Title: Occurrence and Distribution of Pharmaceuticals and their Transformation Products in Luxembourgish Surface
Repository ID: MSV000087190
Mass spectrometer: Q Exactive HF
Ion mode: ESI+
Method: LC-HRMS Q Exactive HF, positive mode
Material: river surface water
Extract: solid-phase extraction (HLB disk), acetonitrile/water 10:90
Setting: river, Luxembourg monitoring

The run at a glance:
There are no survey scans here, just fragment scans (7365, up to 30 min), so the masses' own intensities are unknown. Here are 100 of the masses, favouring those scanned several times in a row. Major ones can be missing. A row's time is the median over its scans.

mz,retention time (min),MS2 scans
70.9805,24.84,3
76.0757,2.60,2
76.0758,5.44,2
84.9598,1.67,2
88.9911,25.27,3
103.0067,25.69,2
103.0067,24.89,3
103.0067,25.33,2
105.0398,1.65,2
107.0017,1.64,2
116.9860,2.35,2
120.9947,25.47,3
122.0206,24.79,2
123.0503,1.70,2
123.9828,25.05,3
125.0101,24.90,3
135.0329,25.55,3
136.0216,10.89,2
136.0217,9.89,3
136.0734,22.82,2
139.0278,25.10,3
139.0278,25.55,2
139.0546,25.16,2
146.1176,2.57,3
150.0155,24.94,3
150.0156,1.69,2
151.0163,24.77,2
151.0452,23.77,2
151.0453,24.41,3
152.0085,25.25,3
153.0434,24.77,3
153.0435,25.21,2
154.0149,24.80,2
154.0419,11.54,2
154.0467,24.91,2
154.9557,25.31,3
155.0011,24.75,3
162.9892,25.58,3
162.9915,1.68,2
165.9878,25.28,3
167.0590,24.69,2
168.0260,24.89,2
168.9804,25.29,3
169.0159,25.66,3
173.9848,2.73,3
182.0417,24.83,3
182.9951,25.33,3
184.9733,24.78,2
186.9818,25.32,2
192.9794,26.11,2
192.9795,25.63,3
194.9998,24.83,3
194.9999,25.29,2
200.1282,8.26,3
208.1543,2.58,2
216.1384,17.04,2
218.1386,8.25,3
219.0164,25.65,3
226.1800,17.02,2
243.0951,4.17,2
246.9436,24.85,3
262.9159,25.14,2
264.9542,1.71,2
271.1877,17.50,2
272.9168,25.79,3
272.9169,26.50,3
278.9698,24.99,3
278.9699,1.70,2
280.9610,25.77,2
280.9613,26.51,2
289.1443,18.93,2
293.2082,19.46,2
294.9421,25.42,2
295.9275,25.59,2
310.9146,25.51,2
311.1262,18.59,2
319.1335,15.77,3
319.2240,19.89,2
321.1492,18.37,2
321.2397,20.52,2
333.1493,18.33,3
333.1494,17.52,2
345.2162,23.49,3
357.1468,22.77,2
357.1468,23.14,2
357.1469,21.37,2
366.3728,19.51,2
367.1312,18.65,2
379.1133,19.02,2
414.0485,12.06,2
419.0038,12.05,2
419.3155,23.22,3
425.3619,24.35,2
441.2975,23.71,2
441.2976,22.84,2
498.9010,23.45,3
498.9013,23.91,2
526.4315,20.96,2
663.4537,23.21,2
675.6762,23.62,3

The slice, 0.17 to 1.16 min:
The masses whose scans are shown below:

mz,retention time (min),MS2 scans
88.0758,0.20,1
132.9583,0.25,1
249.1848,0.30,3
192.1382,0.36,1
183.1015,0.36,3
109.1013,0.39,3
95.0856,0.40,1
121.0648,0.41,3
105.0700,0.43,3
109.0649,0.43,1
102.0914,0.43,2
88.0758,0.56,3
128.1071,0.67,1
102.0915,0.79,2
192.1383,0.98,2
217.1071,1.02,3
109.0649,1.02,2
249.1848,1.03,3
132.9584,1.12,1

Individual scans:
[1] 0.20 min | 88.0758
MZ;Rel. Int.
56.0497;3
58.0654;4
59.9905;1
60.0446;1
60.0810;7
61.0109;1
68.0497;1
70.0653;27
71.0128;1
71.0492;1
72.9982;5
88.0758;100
Likely formula C4H9NO ([M+H]+, ion C4H10NO+). Estimated probability 1.00.
Ranked candidates for C4H9NO [M+H]+:
16% 2-(1-Aziridinyl)ethanol, OCCN1CC1
3% butanal oxime, CCCC=NO
3% N-propylformamide, CCCNC=O
78% something else
Peak assignments:
56.0497 C3H6N+ (CH4O lost)
58.0654 C3H8N+ (CH2O lost)
60.0446 C2H6NO+ (C2H4 lost)
60.0810 C3H10N+ (CO lost)
70.0653 C4H8N+ (H2O lost)
71.0492 C4H7O+ (NH3 lost)
88.0758 precursor

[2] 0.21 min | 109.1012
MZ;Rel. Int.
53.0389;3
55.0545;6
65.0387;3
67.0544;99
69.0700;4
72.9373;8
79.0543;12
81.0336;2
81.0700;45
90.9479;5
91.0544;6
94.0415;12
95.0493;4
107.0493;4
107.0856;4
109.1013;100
Composition C8H13+; not identified further. Estimated probability 1.00.
Peak assignments:
55.0545 C4H7+ (C4H6 lost)
67.0544 C5H7+ (C3H6 lost)
69.0700 C5H9+ (C3H4 lost)
79.0543 C6H7+ (C2H6 lost)
81.0700 C6H9+ (C2H4 lost)
109.1013 precursor

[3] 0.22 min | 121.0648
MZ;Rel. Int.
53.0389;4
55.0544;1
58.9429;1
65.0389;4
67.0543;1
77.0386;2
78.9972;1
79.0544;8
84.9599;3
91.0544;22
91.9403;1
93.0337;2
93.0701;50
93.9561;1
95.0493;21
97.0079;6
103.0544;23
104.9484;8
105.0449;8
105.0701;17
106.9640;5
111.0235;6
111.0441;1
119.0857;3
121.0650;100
Composition C8H9O+; not identified further. Estimated probability 1.00.
Peak assignments:
53.0389 C4H5+ (C4H4O lost)
65.0389 C5H5+ (C3H4O lost)
77.0386 C6H5+ (C2H4O lost)
79.0544 C6H7+ (C2H2O lost)
91.0544 C7H7+ (CH2O lost)
93.0701 C7H9+ (CO lost)
95.0493 C6H7O+ (C2H2 lost)
103.0544 C8H7+ (H2O lost)
121.0650 precursor

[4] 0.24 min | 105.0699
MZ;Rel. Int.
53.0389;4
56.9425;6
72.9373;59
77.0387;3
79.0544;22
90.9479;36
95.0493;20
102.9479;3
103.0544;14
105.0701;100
Best ion formula, uncertain: C8H9+.

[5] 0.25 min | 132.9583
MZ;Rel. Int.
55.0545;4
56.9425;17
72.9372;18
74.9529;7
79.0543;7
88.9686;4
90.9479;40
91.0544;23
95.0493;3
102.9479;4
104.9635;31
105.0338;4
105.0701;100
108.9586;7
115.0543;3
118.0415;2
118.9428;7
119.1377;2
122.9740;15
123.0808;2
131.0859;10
Reads as inorganic or metal-containing ion. Estimated probability 0.80.

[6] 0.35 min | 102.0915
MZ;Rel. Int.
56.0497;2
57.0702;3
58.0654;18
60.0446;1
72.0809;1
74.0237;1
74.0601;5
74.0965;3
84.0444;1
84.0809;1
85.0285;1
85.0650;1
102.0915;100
Composition C5H12NO+; not identified further. Estimated probability 1.00.
Peak assignments:
56.0497 C3H6N+ (C2H6O lost)
57.0702 C4H9+ (CH3NO lost)
58.0654 C3H8N+ (C2H4O lost)
60.0446 C2H6NO+ (C3H6 lost)
72.0809 C4H10N+ (CH2O lost)
74.0601 C3H8NO+ (C2H4 lost)
74.0965 C4H12N+ (CO lost)
84.0809 C5H10N+ (H2O lost)
102.0915 precursor

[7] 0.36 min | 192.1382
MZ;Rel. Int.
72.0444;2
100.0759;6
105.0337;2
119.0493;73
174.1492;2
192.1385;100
Composition C12H18NO+; not identified further. Estimated probability 1.00.
Peak assignments:
100.0759 C5H10NO+ (C7H8 lost)
119.0493 C8H7O+ (C4H11N lost)
192.1385 precursor

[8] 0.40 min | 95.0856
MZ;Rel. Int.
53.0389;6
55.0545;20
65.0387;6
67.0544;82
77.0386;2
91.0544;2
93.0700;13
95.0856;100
Composition C7H11+; not identified further. Estimated probability 1.00.
Peak assignments:
53.0389 C4H5+ (C3H6 lost)
55.0545 C4H7+ (C3H4 lost)
65.0387 C5H5+ (C2H6 lost)
67.0544 C5H7+ (C2H4 lost)
95.0856 precursor

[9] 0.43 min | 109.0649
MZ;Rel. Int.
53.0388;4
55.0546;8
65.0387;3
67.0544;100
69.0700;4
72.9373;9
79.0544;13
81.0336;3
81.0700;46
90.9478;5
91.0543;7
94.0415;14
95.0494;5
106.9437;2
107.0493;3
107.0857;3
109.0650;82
Composition C7H9O+; not identified further. Estimated probability 1.00.
Peak assignments:
55.0546 C4H7+ (C3H2O lost)
67.0544 C5H7+ (C2H2O lost)
79.0544 C6H7+ (CH2O lost)
81.0700 C6H9+ (CO lost)
91.0543 C7H7+ (H2O lost)
94.0415 C6H6O+•
95.0494 C6H7O+ (CH2 lost)
109.0650 precursor

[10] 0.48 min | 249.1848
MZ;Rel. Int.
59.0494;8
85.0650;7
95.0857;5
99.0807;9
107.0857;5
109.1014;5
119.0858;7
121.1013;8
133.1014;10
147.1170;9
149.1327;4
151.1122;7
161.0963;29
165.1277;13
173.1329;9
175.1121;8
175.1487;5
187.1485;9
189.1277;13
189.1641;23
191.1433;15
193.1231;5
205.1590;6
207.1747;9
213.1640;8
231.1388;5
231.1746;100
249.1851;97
Likely formula C16H24O2 ([M+H]+, ion C16H25O2+). Estimated probability 0.80.
Peak assignments:
59.0494 C3H7O+ (C13H18O lost)
85.0650 C5H9O+ (C11H16O lost)
95.0857 C7H11+ (C9H14O2 lost)
99.0807 C6H11O+ (C10H14O lost)
107.0857 C8H11+ (C8H14O2 lost)
109.1014 C8H13+ (C8H12O2 lost)
119.0858 C9H11+ (C7H14O2 lost)
121.1013 C9H13+ (C7H12O2 lost)
133.1014 C10H13+ (C6H12O2 lost)
147.1170 C11H15+ (C5H10O2 lost)
149.1327 C11H17+ (C5H8O2 lost)
151.1122 C10H15O+ (C6H10O lost)
161.0963 C11H13O+ (C5H12O lost)
165.1277 C11H17O+ (C5H8O lost)
173.1329 C13H17+ (C3H8O2 lost)
175.1121 C12H15O+ (C4H10O lost)
175.1487 C13H19+ (C3H6O2 lost)
187.1485 C14H19+ (C2H6O2 lost)
189.1277 C13H17O+ (C3H8O lost)
189.1641 C14H21+ (C2H4O2 lost)
191.1433 C13H19O+ (C3H6O lost)
193.1231 C12H17O2+ (C4H8 lost)
205.1590 C14H21O+ (C2H4O lost)
207.1747 C14H23O+ (C2H2O lost)
213.1640 C16H21+ (2 H2O lost)
231.1746 C16H23O+ (H2O lost)
249.1851 precursor

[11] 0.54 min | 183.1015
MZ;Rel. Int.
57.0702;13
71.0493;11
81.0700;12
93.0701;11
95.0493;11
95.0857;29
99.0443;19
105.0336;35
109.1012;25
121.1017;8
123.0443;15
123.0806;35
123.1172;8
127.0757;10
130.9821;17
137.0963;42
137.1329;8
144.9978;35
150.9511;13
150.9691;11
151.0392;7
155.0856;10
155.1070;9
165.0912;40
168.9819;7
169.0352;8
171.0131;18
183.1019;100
Likely formula C10H14O3 ([M+H]+, ion C10H15O3+). Estimated probability 0.83.
Peak assignments:
57.0702 C4H9+ (C6H6O3 lost)
71.0493 C4H7O+ (C6H8O2 lost)
81.0700 C6H9+ (C4H6O3 lost)
93.0701 C7H9+ (C3H6O3 lost)
95.0493 C6H7O+ (C4H8O2 lost)
95.0857 C7H11+ (C3H4O3 lost)
99.0443 C5H7O2+ (C5H8O lost)
105.0336 C7H5O+
109.1012 C8H13+ (C2H2O3 lost)
121.1017 C9H13+ (CH2O3 lost)
123.0443 C7H7O2+ (C3H8O lost)
123.0806 C8H11O+ (C2H4O2 lost)
127.0757 C7H11O2+ (C3H4O lost)
137.0963 C9H13O+ (CH2O2 lost)
155.1070 C9H15O2+ (CO lost)
165.0912 C10H13O2+ (H2O lost)
183.1019 precursor

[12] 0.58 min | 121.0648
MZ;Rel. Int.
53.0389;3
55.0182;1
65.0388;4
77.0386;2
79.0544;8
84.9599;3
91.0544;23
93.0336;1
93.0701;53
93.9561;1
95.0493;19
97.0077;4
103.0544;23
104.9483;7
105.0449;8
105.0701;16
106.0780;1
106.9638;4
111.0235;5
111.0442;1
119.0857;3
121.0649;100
Composition C8H9O+; not identified further. Estimated probability 1.00.
Peak assignments:
53.0389 C4H5+ (C4H4O lost)
65.0388 C5H5+ (C3H4O lost)
79.0544 C6H7+ (C2H2O lost)
91.0544 C7H7+ (CH2O lost)
93.0701 C7H9+ (CO lost)
95.0493 C6H7O+ (C2H2 lost)
103.0544 C8H7+ (H2O lost)
121.0649 precursor

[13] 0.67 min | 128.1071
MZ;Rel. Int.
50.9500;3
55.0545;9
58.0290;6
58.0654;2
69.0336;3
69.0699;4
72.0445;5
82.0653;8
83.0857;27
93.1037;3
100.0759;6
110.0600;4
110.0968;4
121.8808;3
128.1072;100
Composition C7H14NO+; not identified further. Estimated probability 1.00.
Peak assignments:
55.0545 C4H7+ (C3H7NO lost)
58.0290 C2H4NO+ (C5H10 lost)
58.0654 C3H8N+ (C4H6O lost)
69.0336 C4H5O+ (C3H9N lost)
69.0699 C5H9+ (C2H5NO lost)
72.0445 C3H6NO+ (C4H8 lost)
82.0653 C5H8N+ (C2H6O lost)
83.0857 C6H11+ (CH3NO lost)
100.0759 C5H10NO+ (C2H4 lost)
110.0968 C7H12N+ (H2O lost)
128.1072 precursor

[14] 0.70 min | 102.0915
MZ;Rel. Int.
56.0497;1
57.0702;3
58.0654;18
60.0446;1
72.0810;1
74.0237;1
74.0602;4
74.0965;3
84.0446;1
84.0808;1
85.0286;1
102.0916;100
Composition C5H12NO+; not identified further. Estimated probability 1.00.
Peak assignments:
56.0497 C3H6N+ (C2H6O lost)
57.0702 C4H9+ (CH3NO lost)
58.0654 C3H8N+ (C2H4O lost)
72.0810 C4H10N+ (CH2O lost)
74.0602 C3H8NO+ (C2H4 lost)
74.0965 C4H12N+ (CO lost)
84.0808 C5H10N+ (H2O lost)
102.0916 precursor

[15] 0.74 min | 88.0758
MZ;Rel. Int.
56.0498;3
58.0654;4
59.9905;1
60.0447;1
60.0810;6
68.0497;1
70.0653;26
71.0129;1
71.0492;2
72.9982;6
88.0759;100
Likely formula C4H9NO ([M+H]+, ion C4H10NO+). Estimated probability 1.00.
Ranked candidates for C4H9NO [M+H]+:
16% 2-(1-Aziridinyl)ethanol, OCCN1CC1
3% butanal oxime, CCCC=NO
3% N-propylformamide, CCCNC=O
78% something else
Peak assignments:
56.0498 C3H6N+ (CH4O lost)
58.0654 C3H8N+ (CH2O lost)
60.0447 C2H6NO+ (C2H4 lost)
60.0810 C3H10N+ (CO lost)
70.0653 C4H8N+ (H2O lost)
71.0492 C4H7O+ (NH3 lost)
88.0759 precursor

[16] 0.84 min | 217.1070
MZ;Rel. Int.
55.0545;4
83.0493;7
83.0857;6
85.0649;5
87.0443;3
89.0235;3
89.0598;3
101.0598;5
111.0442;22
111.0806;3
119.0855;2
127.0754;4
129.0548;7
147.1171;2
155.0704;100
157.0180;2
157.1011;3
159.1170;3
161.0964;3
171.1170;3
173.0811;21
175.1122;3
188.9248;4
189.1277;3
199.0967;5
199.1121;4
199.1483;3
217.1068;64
Composition C10H17O5+; not identified further. Estimated probability 0.99.
Peak assignments:
55.0545 C4H7+ (C6H10O5 lost)
83.0493 C5H7O+ (C5H10O4 lost)
83.0857 C6H11+ (C4H6O5 lost)
85.0649 C5H9O+ (C5H8O4 lost)
101.0598 C5H9O2+ (C5H8O3 lost)
111.0442 C6H7O2+ (C4H10O3 lost)
129.0548 C6H9O3+ (C4H8O2 lost)
155.0704 C8H11O3+ (C2H6O2 lost)
173.0811 C8H13O4+ (C2H4O lost)
199.0967 C10H15O4+ (H2O lost)
217.1068 precursor

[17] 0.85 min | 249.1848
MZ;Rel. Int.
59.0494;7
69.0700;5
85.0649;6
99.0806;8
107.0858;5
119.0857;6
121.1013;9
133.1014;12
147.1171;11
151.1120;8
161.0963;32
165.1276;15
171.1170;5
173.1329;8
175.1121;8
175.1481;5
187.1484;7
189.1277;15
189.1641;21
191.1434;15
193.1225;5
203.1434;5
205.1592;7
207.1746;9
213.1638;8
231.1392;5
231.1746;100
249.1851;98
Likely formula C16H24O2 ([M+H]+, ion C16H25O2+). Estimated probability 0.80.
Peak assignments:
59.0494 C3H7O+ (C13H18O lost)
69.0700 C5H9+ (C11H16O2 lost)
85.0649 C5H9O+ (C11H16O lost)
99.0806 C6H11O+ (C10H14O lost)
107.0858 C8H11+ (C8H14O2 lost)
119.0857 C9H11+ (C7H14O2 lost)
121.1013 C9H13+ (C7H12O2 lost)
133.1014 C10H13+ (C6H12O2 lost)
147.1171 C11H15+ (C5H10O2 lost)
151.1120 C10H15O+ (C6H10O lost)
161.0963 C11H13O+ (C5H12O lost)
165.1276 C11H17O+ (C5H8O lost)
171.1170 C13H15+
173.1329 C13H17+ (C3H8O2 lost)
175.1121 C12H15O+ (C4H10O lost)
175.1481 C13H19+ (C3H6O2 lost)
187.1484 C14H19+ (C2H6O2 lost)
189.1277 C13H17O+ (C3H8O lost)
189.1641 C14H21+ (C2H4O2 lost)
191.1434 C13H19O+ (C3H6O lost)
193.1225 C12H17O2+ (C4H8 lost)
203.1434 C14H19O+ (C2H6O lost)
205.1592 C14H21O+ (C2H4O lost)
207.1746 C14H23O+ (C2H2O lost)
213.1638 C16H21+ (2 H2O lost)
231.1746 C16H23O+ (H2O lost)
249.1851 precursor

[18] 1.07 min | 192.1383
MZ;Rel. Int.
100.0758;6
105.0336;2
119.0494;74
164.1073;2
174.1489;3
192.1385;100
Composition C12H18NO+; not identified further. Estimated probability 1.00.
Peak assignments:
100.0758 C5H10NO+ (C7H8 lost)
119.0494 C8H7O+ (C4H11N lost)
192.1385 precursor

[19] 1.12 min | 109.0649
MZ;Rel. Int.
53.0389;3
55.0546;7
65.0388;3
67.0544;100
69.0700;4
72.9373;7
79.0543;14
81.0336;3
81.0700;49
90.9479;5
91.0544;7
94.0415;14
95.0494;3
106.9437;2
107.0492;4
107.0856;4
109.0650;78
Composition C7H9O+; not identified further. Estimated probability 1.00.
Peak assignments:
55.0546 C4H7+ (C3H2O lost)
67.0544 C5H7+ (C2H2O lost)
79.0543 C6H7+ (CH2O lost)
81.0700 C6H9+ (CO lost)
91.0544 C7H7+ (H2O lost)
94.0415 C6H6O+•
109.0650 precursor

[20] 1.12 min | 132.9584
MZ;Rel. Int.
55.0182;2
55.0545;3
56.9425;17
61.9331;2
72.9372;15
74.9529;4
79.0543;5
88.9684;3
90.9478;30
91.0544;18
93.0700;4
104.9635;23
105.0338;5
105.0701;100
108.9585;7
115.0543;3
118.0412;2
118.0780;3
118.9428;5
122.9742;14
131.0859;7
Reads as inorganic or metal-containing ion. Estimated probability 0.80.

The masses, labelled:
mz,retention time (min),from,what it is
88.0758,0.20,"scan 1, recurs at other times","probably C4H9NO [M+H]+ (perhaps background, or a peak's tail)"
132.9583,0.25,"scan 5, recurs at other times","probably an inorganic or metal-containing ion (perhaps background, or a peak's tail)"
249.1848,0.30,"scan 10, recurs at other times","probably C16H24O2 [M+H]+ (perhaps background, or a peak's tail)"
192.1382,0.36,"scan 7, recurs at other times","C12H18NO+ (perhaps background, or a peak's tail)"
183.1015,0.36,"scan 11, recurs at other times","probably C10H14O3 [M+H]+ (perhaps background, or a peak's tail)"
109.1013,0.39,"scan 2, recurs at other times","C8H13+ (perhaps background, or a peak's tail)"
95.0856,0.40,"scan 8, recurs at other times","C7H11+ (perhaps background, or a peak's tail)"
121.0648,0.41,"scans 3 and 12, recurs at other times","C8H9O+ (perhaps background, or a peak's tail)"
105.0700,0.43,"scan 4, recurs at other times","tentatively C8H9+ (perhaps background, or a peak's tail)"
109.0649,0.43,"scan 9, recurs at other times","C7H9O+ (perhaps background, or a peak's tail)"
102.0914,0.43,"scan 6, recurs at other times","C5H12NO+ (perhaps background, or a peak's tail)"
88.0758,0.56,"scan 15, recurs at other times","probably C4H9NO [M+H]+ (perhaps background, or a peak's tail)"
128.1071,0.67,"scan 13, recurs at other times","C7H14NO+ (perhaps background, or a peak's tail)"
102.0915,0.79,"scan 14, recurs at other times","C5H12NO+ (perhaps background, or a peak's tail)"
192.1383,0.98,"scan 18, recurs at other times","C12H18NO+ (perhaps background, or a peak's tail)"
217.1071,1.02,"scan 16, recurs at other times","C10H17O5+ (perhaps background, or a peak's tail)"
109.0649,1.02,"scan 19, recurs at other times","C7H9O+ (perhaps background, or a peak's tail)"
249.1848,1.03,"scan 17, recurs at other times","probably C16H24O2 [M+H]+ (perhaps background, or a peak's tail)"
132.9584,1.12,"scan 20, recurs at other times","probably an inorganic or metal-containing ion (perhaps background, or a peak's tail)"